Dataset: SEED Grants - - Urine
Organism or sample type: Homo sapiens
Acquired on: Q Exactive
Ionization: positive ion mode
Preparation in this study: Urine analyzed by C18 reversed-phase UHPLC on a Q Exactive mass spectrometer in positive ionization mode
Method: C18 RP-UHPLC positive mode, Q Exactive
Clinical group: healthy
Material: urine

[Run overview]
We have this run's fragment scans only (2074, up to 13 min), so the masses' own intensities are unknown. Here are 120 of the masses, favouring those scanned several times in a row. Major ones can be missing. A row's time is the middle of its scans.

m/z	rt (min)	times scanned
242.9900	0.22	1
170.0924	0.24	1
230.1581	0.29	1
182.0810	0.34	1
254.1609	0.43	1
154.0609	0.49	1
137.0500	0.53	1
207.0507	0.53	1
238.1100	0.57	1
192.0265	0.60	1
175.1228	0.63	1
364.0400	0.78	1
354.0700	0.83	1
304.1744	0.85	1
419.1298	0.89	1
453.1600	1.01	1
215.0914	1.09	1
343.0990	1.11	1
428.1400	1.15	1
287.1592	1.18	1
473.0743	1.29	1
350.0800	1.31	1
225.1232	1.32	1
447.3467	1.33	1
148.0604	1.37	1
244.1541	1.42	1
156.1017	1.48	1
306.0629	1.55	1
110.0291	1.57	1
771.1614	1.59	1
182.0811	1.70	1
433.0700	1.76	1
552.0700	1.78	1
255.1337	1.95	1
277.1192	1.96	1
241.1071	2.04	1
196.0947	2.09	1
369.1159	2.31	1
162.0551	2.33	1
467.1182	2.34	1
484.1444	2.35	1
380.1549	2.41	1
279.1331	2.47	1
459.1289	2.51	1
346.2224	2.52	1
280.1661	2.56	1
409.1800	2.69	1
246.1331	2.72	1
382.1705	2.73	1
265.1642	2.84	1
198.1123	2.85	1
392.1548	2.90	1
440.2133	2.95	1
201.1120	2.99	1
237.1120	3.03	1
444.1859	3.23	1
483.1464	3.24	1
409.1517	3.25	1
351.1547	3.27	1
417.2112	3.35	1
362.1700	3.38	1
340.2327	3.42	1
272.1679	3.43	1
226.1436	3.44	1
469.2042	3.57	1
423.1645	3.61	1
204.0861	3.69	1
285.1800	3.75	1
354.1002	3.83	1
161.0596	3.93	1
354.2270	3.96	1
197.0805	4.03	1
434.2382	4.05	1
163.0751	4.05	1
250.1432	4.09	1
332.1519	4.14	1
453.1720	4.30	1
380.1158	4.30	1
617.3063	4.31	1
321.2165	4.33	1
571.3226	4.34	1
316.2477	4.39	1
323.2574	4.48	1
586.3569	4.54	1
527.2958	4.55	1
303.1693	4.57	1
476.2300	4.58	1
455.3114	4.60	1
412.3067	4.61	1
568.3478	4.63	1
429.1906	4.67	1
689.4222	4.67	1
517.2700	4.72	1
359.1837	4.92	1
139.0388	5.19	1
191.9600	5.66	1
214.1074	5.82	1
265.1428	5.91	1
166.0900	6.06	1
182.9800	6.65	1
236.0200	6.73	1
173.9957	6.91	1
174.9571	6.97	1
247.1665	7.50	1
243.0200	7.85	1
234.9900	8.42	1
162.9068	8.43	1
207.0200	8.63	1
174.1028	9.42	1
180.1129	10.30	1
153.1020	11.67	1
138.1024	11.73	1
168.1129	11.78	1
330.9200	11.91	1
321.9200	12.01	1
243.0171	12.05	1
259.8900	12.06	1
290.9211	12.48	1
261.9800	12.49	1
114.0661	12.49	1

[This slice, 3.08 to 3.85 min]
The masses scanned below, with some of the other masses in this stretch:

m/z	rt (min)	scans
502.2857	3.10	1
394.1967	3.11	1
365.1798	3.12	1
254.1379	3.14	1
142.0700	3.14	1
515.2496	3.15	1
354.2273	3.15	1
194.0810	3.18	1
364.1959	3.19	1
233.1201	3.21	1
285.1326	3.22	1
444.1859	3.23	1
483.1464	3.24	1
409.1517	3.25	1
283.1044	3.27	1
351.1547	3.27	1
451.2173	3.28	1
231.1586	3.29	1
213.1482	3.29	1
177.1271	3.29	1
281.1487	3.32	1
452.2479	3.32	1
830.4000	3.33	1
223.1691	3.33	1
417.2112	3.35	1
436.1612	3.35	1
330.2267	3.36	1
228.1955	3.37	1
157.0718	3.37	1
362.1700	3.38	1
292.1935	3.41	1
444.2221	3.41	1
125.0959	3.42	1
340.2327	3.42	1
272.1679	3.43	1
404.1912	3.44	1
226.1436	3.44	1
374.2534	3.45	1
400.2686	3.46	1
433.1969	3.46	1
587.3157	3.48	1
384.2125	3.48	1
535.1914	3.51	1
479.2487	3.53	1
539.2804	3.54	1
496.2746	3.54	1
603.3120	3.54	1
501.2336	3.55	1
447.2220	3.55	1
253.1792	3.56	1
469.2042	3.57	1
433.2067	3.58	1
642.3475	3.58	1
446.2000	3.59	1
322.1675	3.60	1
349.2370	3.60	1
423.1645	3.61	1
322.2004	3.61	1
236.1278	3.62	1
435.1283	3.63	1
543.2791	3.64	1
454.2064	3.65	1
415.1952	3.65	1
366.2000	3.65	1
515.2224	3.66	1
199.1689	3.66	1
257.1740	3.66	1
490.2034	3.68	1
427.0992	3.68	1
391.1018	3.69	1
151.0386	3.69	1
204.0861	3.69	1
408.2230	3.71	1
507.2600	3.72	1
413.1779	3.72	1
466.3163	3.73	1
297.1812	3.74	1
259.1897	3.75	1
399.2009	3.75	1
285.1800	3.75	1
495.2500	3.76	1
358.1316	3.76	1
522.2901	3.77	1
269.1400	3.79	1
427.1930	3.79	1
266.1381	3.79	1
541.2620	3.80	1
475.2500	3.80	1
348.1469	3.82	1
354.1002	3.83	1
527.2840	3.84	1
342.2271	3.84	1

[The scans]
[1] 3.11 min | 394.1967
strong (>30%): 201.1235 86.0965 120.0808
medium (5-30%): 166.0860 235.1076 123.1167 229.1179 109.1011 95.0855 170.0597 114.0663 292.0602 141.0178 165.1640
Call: Tentatively Leu-Phe-Asp, CC(C)CC(N)C(=O)NC(Cc1ccccc1)C(=O)NC(CC(=O)O)C(=O)O or a related isomer (C19H27N3O6, [M+H]+). (p = 0.51).
Peak formulas, by exact mass: 86.0965 = C5H12N+ | 95.0855 = C7H11+ | 109.1011 = C8H13+ | 114.0663 = C4H8N3O+ | 120.0808 = C8H10N+ | 123.1167 = C9H15+ | 141.0178 = C6H5O4+ | 165.1640 = C12H21+ | 166.0860 = C9H12NO2+ | 170.0597 = C11H8NO+ | 201.1235 = C9H17N2O3+ | 229.1179 = C10H17N2O4+ | 235.1076 = C12H15N2O3+

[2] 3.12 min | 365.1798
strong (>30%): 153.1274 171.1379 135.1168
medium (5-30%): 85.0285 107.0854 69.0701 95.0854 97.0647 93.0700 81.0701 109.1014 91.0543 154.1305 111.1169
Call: Ion C16H29O9+, likely [M+H]+ of C16H28O9; structure open. (p = 0.84).
Peak formulas, by exact mass: 69.0701 = C5H9+ | 81.0701 = C6H9+ | 85.0285 = C4H5O2+ | 91.0543 = C7H7+ | 93.0700 = C7H9+ | 95.0854 = C7H11+ | 97.0647 = C6H9O+ | 107.0854 = C8H11+ | 109.1014 = C8H13+ | 111.1169 = C8H15+ | 135.1168 = C10H15+ | 153.1274 = C10H17O+ | 171.1379 = C10H19O2+

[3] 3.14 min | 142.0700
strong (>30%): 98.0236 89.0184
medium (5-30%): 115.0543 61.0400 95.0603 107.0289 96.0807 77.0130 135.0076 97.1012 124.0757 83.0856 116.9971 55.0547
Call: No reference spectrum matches. No formula scored well. By mass alone: 96.0807 C6H10N+, 83.0856 C6H11+, 55.0547 C4H7+.

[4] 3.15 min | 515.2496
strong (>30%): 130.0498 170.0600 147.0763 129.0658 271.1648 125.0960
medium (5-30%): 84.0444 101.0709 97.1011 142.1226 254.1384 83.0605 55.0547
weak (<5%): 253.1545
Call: Ion formula probably C26H35N4O7+. (p = 0.81). Likely class: Carboxylic acids and derivatives.
Peak formulas, by exact mass: 55.0547 = C4H7+ | 83.0605 = C4H7N2+ | 84.0444 = C4H6NO+ | 97.1011 = C7H13+ | 101.0709 = C4H9N2O+ | 125.0960 = C8H13O+ | 129.0658 = C5H9N2O2+ | 130.0498 = C5H8NO3+ | 142.1226 = C8H16NO+ | 147.0763 = C5H11N2O3+ | 170.0600 = C11H8NO+ | 254.1384 = C13H20NO4+ | 271.1648 = C13H23N2O4+

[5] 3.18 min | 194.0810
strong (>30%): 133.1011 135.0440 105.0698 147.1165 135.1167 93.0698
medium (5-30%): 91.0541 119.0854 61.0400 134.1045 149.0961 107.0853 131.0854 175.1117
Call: Ion formula probably C10H12NO3+. (p = 0.77).
Peak formulas, by exact mass: 91.0541 = C7H7+ | 93.0698 = C7H9+ | 105.0698 = C8H9+ (C2H3NO3 lost) | 107.0853 = C8H11+ (C2HNO3 lost) | 119.0854 = C9H11+ (CHNO3 lost) | 135.0440 = C8H7O2+ (C2H5NO lost)

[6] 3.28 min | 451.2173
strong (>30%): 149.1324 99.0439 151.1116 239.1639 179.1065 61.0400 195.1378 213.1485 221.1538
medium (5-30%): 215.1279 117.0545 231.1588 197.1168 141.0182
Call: Ion formula probably C20H35O11+. This ion alone may not settle the call. (p = 0.81).
Peak formulas, by exact mass: 99.0439 = C5H7O2+ | 117.0545 = C5H9O3+ | 141.0182 = C6H5O4+ | 149.1324 = C11H17+ | 151.1116 = C10H15O+ | 179.1065 = C11H15O2+ | 195.1378 = C12H19O2+ | 197.1168 = C11H17O3+ | 213.1485 = C12H21O3+ | 215.1279 = C11H19O4+ | 221.1538 = C14H21O2+ | 231.1588 = C12H23O4+ | 239.1639 = C14H23O3+

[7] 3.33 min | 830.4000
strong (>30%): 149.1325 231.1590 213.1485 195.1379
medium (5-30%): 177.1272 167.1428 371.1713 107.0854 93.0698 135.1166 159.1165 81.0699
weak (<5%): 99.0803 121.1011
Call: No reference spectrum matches. No formula scored well. By mass alone: 159.1165 C12H15+, 149.1325 C11H17+, 135.1166 C10H15+, 107.0854 C8H11+, 93.0698 C7H9+, 81.0699 C6H9+.

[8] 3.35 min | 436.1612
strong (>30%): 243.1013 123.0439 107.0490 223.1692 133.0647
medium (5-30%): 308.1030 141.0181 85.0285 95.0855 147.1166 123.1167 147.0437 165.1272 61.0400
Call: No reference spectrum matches. Formula candidates: C21H26NO9+ 0.33. By mass alone: 147.1166 C11H15+, 123.1167 C9H15+, 107.0490 C7H7O+, 95.0855 C7H11+, 85.0285 C4H5O2+.

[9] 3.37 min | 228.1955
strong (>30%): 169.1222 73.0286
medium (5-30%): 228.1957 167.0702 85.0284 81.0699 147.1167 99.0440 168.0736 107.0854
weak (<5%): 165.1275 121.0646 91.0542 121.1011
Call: Ion C13H26NO2+, likely [M]+ of C13H26NO2; structure open. (p = 0.89).
Peak formulas, by exact mass: 73.0286 = C3H5O2+ | 81.0699 = C6H9+ | 85.0284 = C4H5O2+ | 91.0542 = C7H7+ | 99.0440 = C5H7O2+ | 107.0854 = C8H11+ | 121.0646 = C8H9O+ | 147.1167 = C11H15+ | 165.1275 = C11H17O+ | 169.1222 = C10H17O2+ (C3H9N lost) | 228.1957 = C13H26NO2+ precursor

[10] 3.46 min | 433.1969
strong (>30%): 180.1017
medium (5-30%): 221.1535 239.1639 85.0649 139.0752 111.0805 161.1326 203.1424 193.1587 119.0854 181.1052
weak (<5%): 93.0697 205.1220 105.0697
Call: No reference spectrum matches. Formula candidates: C22H29N2O7+ 0.61. The first would be C22H28N2O7 as [M+H]+. Under C22H29N2O7+: assigned product ions: 239.1639 C14H23O3+, 221.1535 C14H21O2+, 205.1220 C13H17O2+, 203.1424 C14H19O+, 193.1587 C13H21O+, 180.1017 C10H14NO2+, 161.1326 C12H17+, 139.0752 C8H11O2+, 119.0854 C9H11+, 111.0805 C7H11O+, 105.0697 C8H9+, 93.0697 C7H9+, 85.0649 C5H9O+.

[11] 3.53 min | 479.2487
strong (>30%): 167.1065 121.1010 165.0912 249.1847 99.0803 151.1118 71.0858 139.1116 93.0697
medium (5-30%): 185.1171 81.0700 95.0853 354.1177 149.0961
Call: Ion C22H39O11+, likely [M+H]+ of C22H38O11; structure open. (p = 0.75).
Peak formulas, by exact mass: 71.0858 = C5H11+ | 81.0700 = C6H9+ | 93.0697 = C7H9+ | 95.0853 = C7H11+ | 99.0803 = C6H11O+ | 121.1010 = C9H13+ | 139.1116 = C9H15O+ | 149.0961 = C10H13O+ | 151.1118 = C10H15O+ | 165.0912 = C10H13O2+ | 167.1065 = C10H15O2+ | 185.1171 = C10H17O3+ | 249.1847 = C16H25O2+

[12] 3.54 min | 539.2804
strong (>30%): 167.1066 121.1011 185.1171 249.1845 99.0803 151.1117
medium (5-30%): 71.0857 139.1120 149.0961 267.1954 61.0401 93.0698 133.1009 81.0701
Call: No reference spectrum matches. Formula candidates: C23H43N2O12+ 0.46. By mass alone: 151.1117 C10H15O+, 149.0961 C10H13O+, 139.1120 C9H15O+, 133.1009 C10H13+, 121.1011 C9H13+, 99.0803 C6H11O+, 93.0698 C7H9+, 81.0701 C6H9+, 71.0857 C5H11+.

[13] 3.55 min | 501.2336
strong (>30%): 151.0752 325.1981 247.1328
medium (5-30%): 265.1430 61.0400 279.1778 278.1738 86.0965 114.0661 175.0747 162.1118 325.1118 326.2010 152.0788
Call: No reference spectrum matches. Formula candidates: C25H33N4O7+ 0.12. By mass alone: 114.0661 C4H8N3O+, 86.0965 C5H12N+.

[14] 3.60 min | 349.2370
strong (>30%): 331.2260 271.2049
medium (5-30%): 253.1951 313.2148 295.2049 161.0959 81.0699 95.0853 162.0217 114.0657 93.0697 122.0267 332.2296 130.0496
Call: Composition C21H33O4+; not identified further. (p = 1.00). Likely class: Steroids and steroid derivatives.
Peak formulas, by exact mass: 81.0699 = C6H9+ | 93.0697 = C7H9+ | 95.0853 = C7H11+ | 161.0959 = C11H13O+ | 253.1951 = C19H25+ | 271.2049 = C19H27O+ (C2H6O3 lost) | 295.2049 = C21H27O+ (3 H2O lost) | 313.2148 = C21H29O2+ (2 H2O lost) | 331.2260 = C21H31O3+ (H2O lost)

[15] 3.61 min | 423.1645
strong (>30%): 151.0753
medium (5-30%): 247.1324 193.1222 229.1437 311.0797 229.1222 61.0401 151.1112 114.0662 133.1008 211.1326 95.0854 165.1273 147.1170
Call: Composition C21H27O9+; not identified further. (p = 0.98).
Peak formulas, by exact mass: 95.0854 = C7H11+ | 133.1008 = C10H13+ | 147.1170 = C11H15+ | 151.0753 = C9H11O2+ | 151.1112 = C10H15O+ | 165.1273 = C11H17O+ | 193.1222 = C12H17O2+ | 211.1326 = C12H19O3+ | 229.1222 = C15H17O2+ | 229.1437 = C12H21O4+ | 247.1324 = C15H19O3+

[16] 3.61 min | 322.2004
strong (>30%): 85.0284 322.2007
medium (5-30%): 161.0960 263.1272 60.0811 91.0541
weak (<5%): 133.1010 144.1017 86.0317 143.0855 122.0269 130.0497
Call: Composition C18H28NO4+; not identified further. (p = 1.00). Likely class: Fatty Acyls.
Peak formulas, by exact mass: 60.0811 = C3H10N+ | 85.0284 = C4H5O2+ | 91.0541 = C7H7+ | 161.0960 = C11H13O+ | 263.1272 = C15H19O4+ (C3H9N lost) | 322.2007 = C18H28NO4+ precursor

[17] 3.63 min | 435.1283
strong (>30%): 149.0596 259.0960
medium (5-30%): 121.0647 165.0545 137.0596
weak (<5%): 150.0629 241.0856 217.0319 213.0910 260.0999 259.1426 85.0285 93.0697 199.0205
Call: Ion C21H23O10+, likely [M+H]+ of C21H22O10; structure open. (p = 0.95).
Candidates for C21H22O10 [M+H]+, with the chance of each: CC(C(=O)c1ccc(OC2OC(C(=O)O)C(O)C(O)C2O)cc1O)c1ccc(O)cc1: 23% | not listed: 77%
Peak formulas, by exact mass: 121.0647 = C8H9O+ | 137.0596 = C8H9O2+ | 149.0596 = C9H9O2+ | 165.0545 = C9H9O3+ | 241.0856 = C15H13O3+ | 259.0960 = C15H15O4+

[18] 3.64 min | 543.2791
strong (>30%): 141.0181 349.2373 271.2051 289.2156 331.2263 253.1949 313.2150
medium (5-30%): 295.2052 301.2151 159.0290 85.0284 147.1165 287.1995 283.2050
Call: Ion C27H43O11+, likely [M+H]+ of C27H42O11; structure open. (p = 0.90). Likely class: Steroids and steroid derivatives.
Candidates for C27H42O11 [M+H]+, with the chance of each: CC12CCC(OC3OC(C(=O)O)C(O)C(O)C3O)CC1CCC1C2C(=O)CC2(C)C1CCC2(O)C(O)CO: 16% | Cortolone-3-glucuronide, CC12CC(OC3OC(C(=O)O)C(O)C(O)C3O)CCC1CCC1C2C(=O)CC2(C)C1CCC2(O)C(O)CO: 7% | CC12CCC(O)CC1CCC1C2C(O)CC2(C)C1CCC2(O)C(=O)COC1OC(C(=O)O)C(O)C(O)C1O: 4% | not listed: 73%
Peak formulas, by exact mass: 85.0284 = C4H5O2+ | 141.0181 = C6H5O4+ | 147.1165 = C11H15+ | 159.0290 = C6H7O5+ | 253.1949 = C19H25+ | 271.2051 = C19H27O+ | 283.2050 = C20H27O+ | 287.1995 = C19H27O2+ | 289.2156 = C19H29O2+ | 295.2052 = C21H27O+ | 301.2151 = C20H29O2+ | 313.2150 = C21H29O2+ | 331.2263 = C21H31O3+ | 349.2373 = C21H33O4+

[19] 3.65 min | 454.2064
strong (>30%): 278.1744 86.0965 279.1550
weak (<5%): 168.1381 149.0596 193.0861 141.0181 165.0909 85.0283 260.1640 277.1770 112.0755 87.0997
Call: Ion C22H32NO9+, likely [M+H]+ of C22H31NO9; structure open. (p = 0.95). Likely class: Organooxygen compounds.
Candidates for C22H31NO9 [M+H]+, with the chance of each: O=C(O)C1OC(Oc2cc(CCCCC(=O)N3CCCCC3)ccc2O)C(O)C(O)C1O (in silico): 9% | O=C(O)C1OC(Oc2ccc(CCCCC(=O)N3CCCCC3)cc2O)C(O)C(O)C1O (in silico): 7% | not listed: 84%
Peak formulas, by exact mass: 86.0965 = C5H12N+ | 278.1744 = C16H24NO3+

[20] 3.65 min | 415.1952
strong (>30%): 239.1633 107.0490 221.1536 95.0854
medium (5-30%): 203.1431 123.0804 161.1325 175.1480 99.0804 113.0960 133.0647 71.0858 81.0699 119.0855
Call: Composition C20H31O9+; not identified further. (p = 1.00).
Peak formulas, by exact mass: 71.0858 = C5H11+ | 81.0699 = C6H9+ | 95.0854 = C7H11+ | 99.0804 = C6H11O+ | 107.0490 = C7H7O+ | 113.0960 = C7H13O+ | 119.0855 = C9H11+ | 123.0804 = C8H11O+ | 133.0647 = C9H9O+ | 161.1325 = C12H17+ | 175.1480 = C13H19+ | 203.1431 = C14H19O+ | 221.1536 = C14H21O2+ | 239.1633 = C14H23O3+

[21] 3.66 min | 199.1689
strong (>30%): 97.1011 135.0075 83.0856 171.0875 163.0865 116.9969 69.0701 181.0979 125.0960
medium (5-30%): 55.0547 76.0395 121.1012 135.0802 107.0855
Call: Ion C12H23O2+, likely [M+H]+ of C12H22O2; structure open. (p = 0.96).
Peak formulas, by exact mass: 55.0547 = C4H7+ | 69.0701 = C5H9+ | 83.0856 = C6H11+ | 97.1011 = C7H13+ | 107.0855 = C8H11+ | 121.1012 = C9H13+ | 125.0960 = C8H13O+ (C4H10O lost)

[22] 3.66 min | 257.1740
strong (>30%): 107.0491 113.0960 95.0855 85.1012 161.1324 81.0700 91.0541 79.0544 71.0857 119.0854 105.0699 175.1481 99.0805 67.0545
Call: Ion C14H25O4+, likely [M+H]+ of C14H24O4; structure open. (p = 0.93).
Peak formulas, by exact mass: 67.0545 = C5H7+ | 71.0857 = C5H11+ | 79.0544 = C6H7+ | 81.0700 = C6H9+ | 85.1012 = C6H13+ | 91.0541 = C7H7+ | 95.0855 = C7H11+ | 99.0805 = C6H11O+ | 105.0699 = C8H9+ | 107.0491 = C7H7O+ | 113.0960 = C7H13O+ | 119.0854 = C9H11+ | 161.1324 = C12H17+ | 175.1481 = C13H19+

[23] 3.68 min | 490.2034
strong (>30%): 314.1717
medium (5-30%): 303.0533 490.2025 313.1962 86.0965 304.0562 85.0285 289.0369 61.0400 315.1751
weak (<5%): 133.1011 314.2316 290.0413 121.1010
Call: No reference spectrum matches. No formula scored well. Losses from the precursor: C6H8O6 to 314.1717. By mass alone: 86.0965 C5H12N+, 85.0285 C4H5O2+.

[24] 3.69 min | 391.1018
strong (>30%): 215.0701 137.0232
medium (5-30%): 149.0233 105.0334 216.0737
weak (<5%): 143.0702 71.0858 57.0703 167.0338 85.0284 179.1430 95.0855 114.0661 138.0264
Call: Composition C19H19O9+; not identified further. (p = 1.00). Likely class: Organooxygen compounds.
Peak formulas, by exact mass: 105.0334 = C7H5O+ | 137.0232 = C7H5O3+ | 149.0233 = C8H5O3+ | 215.0701 = C13H11O3+

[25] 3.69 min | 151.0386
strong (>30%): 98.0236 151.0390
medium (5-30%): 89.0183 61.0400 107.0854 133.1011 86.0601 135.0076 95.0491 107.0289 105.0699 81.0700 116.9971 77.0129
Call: Ion formula probably C8H7O3+. Some main peaks are unassigned, so the spectrum may be mixed.

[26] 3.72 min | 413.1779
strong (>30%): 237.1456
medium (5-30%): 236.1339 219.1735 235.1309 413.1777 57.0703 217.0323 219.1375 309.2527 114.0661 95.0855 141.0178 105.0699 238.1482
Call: Ion C18H30NaO9+, likely [M+Na]+ of C18H30O9; structure open. This ion alone may not settle the call. (p = 0.91).
Peak formulas, by exact mass: 57.0703 = C4H9+ | 95.0855 = C7H11+ | 105.0699 = C8H9+ | 141.0178 = C6H5O4+ | 217.0323 = C6H10NaO7+ | 219.1375 = C14H19O2+ | 219.1735 = C15H23O+ | 235.1309 = C12H20NaO3+ | 237.1456 = C12H22NaO3+ | 413.1777 = C18H30NaO9+ precursor

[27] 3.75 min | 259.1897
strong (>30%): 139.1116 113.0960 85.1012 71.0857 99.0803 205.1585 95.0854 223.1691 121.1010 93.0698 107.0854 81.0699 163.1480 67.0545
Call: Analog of FA 18:1;O2; mass difference -56.0626, -C4H8. Likely C14H26O4, observed as [M+H]+. Treat the relationship as a lead only.
Peak formulas, by exact mass: 67.0545 = C5H7+ | 71.0857 = C5H11+ | 81.0699 = C6H9+ | 85.1012 = C6H13+ | 93.0698 = C7H9+ | 95.0854 = C7H11+ | 99.0803 = C6H11O+ | 107.0854 = C8H11+ | 113.0960 = C7H13O+ | 121.1010 = C9H13+ | 163.1480 = C12H19+ | 205.1585 = C14H21O+ (3 H2O lost) | 223.1691 = C14H23O2+ (2 H2O lost)

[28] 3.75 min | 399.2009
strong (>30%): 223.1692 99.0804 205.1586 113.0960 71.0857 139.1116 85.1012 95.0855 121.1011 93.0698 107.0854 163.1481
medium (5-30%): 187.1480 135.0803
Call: Composition C20H31O8+; not identified further. (p = 0.93).
Peak formulas, by exact mass: 71.0857 = C5H11+ | 85.1012 = C6H13+ | 93.0698 = C7H9+ | 95.0855 = C7H11+ | 99.0804 = C6H11O+ | 107.0854 = C8H11+ | 113.0960 = C7H13O+ | 121.1011 = C9H13+ | 135.0803 = C9H11O+ | 139.1116 = C9H15O+ | 163.1481 = C12H19+ | 187.1480 = C14H19+ | 205.1586 = C14H21O+ | 223.1692 = C14H23O2+

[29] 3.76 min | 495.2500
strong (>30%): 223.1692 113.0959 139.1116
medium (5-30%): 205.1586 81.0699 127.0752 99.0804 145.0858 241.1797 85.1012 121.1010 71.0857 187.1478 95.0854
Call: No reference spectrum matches. Formula candidates: C26H40O7P+ 0.30. By mass alone: 145.0858 C7H13O3+, 139.1116 C9H15O+, 127.0752 C7H11O2+, 121.1010 C9H13+, 113.0959 C7H13O+, 99.0804 C6H11O+, 95.0854 C7H11+, 85.1012 C6H13+, 81.0699 C6H9+, 71.0857 C5H11+.

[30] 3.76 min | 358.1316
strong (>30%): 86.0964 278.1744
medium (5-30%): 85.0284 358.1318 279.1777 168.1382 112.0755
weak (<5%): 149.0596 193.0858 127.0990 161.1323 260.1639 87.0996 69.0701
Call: Ion C16H24NO6S+, likely [M+H]+ of C16H23NO6S; structure open. (p = 0.97).
Candidates for C16H23NO6S [M+H]+, with the chance of each: Desmethyltetrahydropiperine sulfate, O=C(CCCCc1ccc(O)c(OS(=O)(=O)O)c1)N1CCCCC1: 50% | O=C(CCCCc1ccc(OS(=O)(=O)O)c(O)c1)N1CCCCC1 (in silico): 3% | not listed: 47%
Peak formulas, by exact mass: 85.0284 = C4H5O2+ | 86.0964 = C5H12N+ | 112.0755 = C6H10NO+ | 149.0596 = C9H9O2+ | 168.1382 = C10H18NO+ | 193.0858 = C11H13O3+ | 278.1744 = C16H24NO3+ (SO3 lost) | 358.1318 = C16H24NO6S+ precursor

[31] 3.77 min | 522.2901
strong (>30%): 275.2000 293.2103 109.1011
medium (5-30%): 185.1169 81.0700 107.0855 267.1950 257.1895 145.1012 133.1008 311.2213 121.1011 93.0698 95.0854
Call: Ion C24H44NO11+, likely [M+NH4]+ of C24H40O11; structure open. (p = 0.97). Likely class: Fatty Acyls.
Peak formulas, by exact mass: 81.0700 = C6H9+ | 93.0698 = C7H9+ | 95.0854 = C7H11+ | 107.0855 = C8H11+ | 109.1011 = C8H13+ | 121.1011 = C9H13+ | 133.1008 = C10H13+ | 145.1012 = C11H13+ | 185.1169 = C10H17O3+ | 257.1895 = C18H25O+ | 267.1950 = C16H27O3+ | 275.2000 = C18H27O2+ | 293.2103 = C18H29O3+ | 311.2213 = C18H31O4+

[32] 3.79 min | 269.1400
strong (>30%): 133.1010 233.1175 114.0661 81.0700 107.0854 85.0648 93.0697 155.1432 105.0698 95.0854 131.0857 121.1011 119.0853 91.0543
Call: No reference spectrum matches. No formula scored well. By mass alone: 155.1432 C10H19O+, 133.1010 C10H13+, 131.0857 C10H11+, 121.1011 C9H13+, 119.0853 C9H11+, 107.0854 C8H11+, 105.0698 C8H9+, 95.0854 C7H11+, 93.0697 C7H9+, 91.0543 C7H7+, 85.0648 C5H9O+, 81.0700 C6H9+.

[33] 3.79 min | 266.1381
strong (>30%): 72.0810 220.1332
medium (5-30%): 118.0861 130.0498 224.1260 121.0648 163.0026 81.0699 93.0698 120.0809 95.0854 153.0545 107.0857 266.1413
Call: Composition C14H20NO4+; not identified further. (p = 0.99). Likely class: Carboxylic acids and derivatives.
Peak formulas, by exact mass: 72.0810 = C4H10N+ | 81.0699 = C6H9+ | 93.0698 = C7H9+ | 95.0854 = C7H11+ | 107.0857 = C8H11+ | 118.0861 = C5H12NO2+ | 120.0809 = C8H10N+ | 121.0648 = C8H9O+ | 130.0498 = C5H8NO3+ | 153.0545 = C8H9O3+ | 220.1332 = C13H18NO2+ (CH2O2 lost) | 266.1413 = C14H20NO4+ precursor

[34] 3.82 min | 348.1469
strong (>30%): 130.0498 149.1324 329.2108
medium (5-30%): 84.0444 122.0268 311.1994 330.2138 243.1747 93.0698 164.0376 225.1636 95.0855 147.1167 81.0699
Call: Ion formula probably C15H26NO6S+. This ion alone may not settle the call. (p = 0.70).
Peak formulas, by exact mass: 81.0699 = C6H9+ | 84.0444 = C4H6NO+ | 93.0698 = C7H9+ | 95.0855 = C7H11+ | 122.0268 = C3H8NO2S+ | 130.0498 = C5H8NO3+ | 147.1167 = C11H15+ | 149.1324 = C11H17+ | 164.0376 = C5H10NO3S+

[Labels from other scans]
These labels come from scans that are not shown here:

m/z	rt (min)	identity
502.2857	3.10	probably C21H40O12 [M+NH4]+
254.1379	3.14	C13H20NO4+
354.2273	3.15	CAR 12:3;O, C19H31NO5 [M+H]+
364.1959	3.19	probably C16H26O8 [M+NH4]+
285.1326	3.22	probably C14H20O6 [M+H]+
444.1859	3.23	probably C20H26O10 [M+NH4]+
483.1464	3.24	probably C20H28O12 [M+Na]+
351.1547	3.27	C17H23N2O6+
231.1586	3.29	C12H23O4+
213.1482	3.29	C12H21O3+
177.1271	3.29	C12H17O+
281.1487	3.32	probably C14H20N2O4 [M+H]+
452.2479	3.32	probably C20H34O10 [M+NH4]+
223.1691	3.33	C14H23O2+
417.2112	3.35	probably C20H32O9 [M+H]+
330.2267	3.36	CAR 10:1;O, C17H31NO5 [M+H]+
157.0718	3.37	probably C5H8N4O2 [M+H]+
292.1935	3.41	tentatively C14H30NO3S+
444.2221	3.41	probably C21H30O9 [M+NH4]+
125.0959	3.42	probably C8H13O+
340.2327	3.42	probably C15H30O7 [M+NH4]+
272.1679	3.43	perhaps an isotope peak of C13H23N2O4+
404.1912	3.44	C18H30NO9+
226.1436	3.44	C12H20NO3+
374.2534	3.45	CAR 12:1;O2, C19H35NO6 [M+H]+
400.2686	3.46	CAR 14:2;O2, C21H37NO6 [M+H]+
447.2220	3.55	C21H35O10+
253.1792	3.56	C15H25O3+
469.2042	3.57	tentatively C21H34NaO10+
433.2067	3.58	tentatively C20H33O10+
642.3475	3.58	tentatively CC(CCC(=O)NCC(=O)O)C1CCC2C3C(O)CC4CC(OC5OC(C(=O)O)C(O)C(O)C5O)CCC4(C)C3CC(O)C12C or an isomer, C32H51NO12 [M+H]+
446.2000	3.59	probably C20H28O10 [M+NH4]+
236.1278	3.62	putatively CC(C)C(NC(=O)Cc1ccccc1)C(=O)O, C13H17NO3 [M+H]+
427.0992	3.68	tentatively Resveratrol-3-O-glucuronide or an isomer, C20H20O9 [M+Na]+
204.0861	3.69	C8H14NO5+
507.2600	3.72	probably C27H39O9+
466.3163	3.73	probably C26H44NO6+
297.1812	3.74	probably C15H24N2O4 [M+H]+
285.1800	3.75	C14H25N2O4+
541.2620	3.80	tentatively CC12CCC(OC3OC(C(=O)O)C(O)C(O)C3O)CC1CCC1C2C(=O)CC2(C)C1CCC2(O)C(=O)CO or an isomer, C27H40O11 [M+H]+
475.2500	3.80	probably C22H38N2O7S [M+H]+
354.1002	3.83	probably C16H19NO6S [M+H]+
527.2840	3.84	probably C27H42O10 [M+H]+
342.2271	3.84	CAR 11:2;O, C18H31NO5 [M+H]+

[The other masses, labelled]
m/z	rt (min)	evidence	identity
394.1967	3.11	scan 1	tentatively Leu-Phe-Asp or an isomer, C19H27N3O6 [M+H]+
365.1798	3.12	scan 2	probably C16H28O9 [M+H]+
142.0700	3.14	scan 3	not assigned
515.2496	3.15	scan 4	tentatively C26H35N4O7+
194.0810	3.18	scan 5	tentatively C10H12NO3+
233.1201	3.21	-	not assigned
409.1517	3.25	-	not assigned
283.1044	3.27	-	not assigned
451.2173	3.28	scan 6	tentatively C20H35O11+
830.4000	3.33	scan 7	not assigned
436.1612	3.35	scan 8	not assigned
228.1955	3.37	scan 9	probably C13H26NO2 [M]+
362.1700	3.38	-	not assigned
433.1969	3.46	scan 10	not assigned
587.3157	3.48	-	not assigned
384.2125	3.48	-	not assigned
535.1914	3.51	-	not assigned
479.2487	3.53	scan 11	probably C22H38O11 [M+H]+
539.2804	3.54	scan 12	not assigned
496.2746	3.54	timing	probably [M+NH4]+ of the molecule that gives 479.2487 (C22H38O11)
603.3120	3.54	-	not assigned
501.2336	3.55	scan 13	not assigned
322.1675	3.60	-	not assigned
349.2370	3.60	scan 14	C21H33O4+
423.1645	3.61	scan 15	C21H27O9+
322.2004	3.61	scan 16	C18H28NO4+
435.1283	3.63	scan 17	probably C21H22O10 [M+H]+
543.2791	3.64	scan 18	probably C27H42O11 [M+H]+
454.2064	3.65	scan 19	probably C22H31NO9 [M+H]+
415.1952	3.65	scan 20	C20H31O9+
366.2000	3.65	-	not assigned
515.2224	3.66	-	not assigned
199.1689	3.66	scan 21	probably C12H22O2 [M+H]+
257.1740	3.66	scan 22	probably C14H24O4 [M+H]+
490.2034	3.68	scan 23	not assigned
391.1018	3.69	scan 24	C19H19O9+
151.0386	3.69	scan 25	tentatively C8H7O3+ (the spectrum may be mixed)
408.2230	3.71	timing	probably [M+NH4]+ of the molecule that gives 413.1779 (C18H30O9)
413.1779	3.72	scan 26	probably C18H30O9 [M+Na]+
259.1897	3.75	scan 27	probably C14H26O4 [M+H]+
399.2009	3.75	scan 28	C20H31O8+
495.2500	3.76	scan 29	not assigned
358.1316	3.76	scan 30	probably C16H23NO6S [M+H]+
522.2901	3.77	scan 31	probably C24H40O11 [M+NH4]+
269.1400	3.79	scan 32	not assigned
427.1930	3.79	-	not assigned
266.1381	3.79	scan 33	C14H20NO4+
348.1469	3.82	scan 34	tentatively C15H26NO6S+

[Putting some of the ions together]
- At 3.53 min, 2 masses probably come from one molecule, C22H38O11: 479.2487 [M+H]+ and 496.2746 [M+NH4]+.
- At 3.72 min, 2 masses probably come from one molecule, C18H30O9: 413.1779 [M+Na]+ and 408.2230 [M+NH4]+.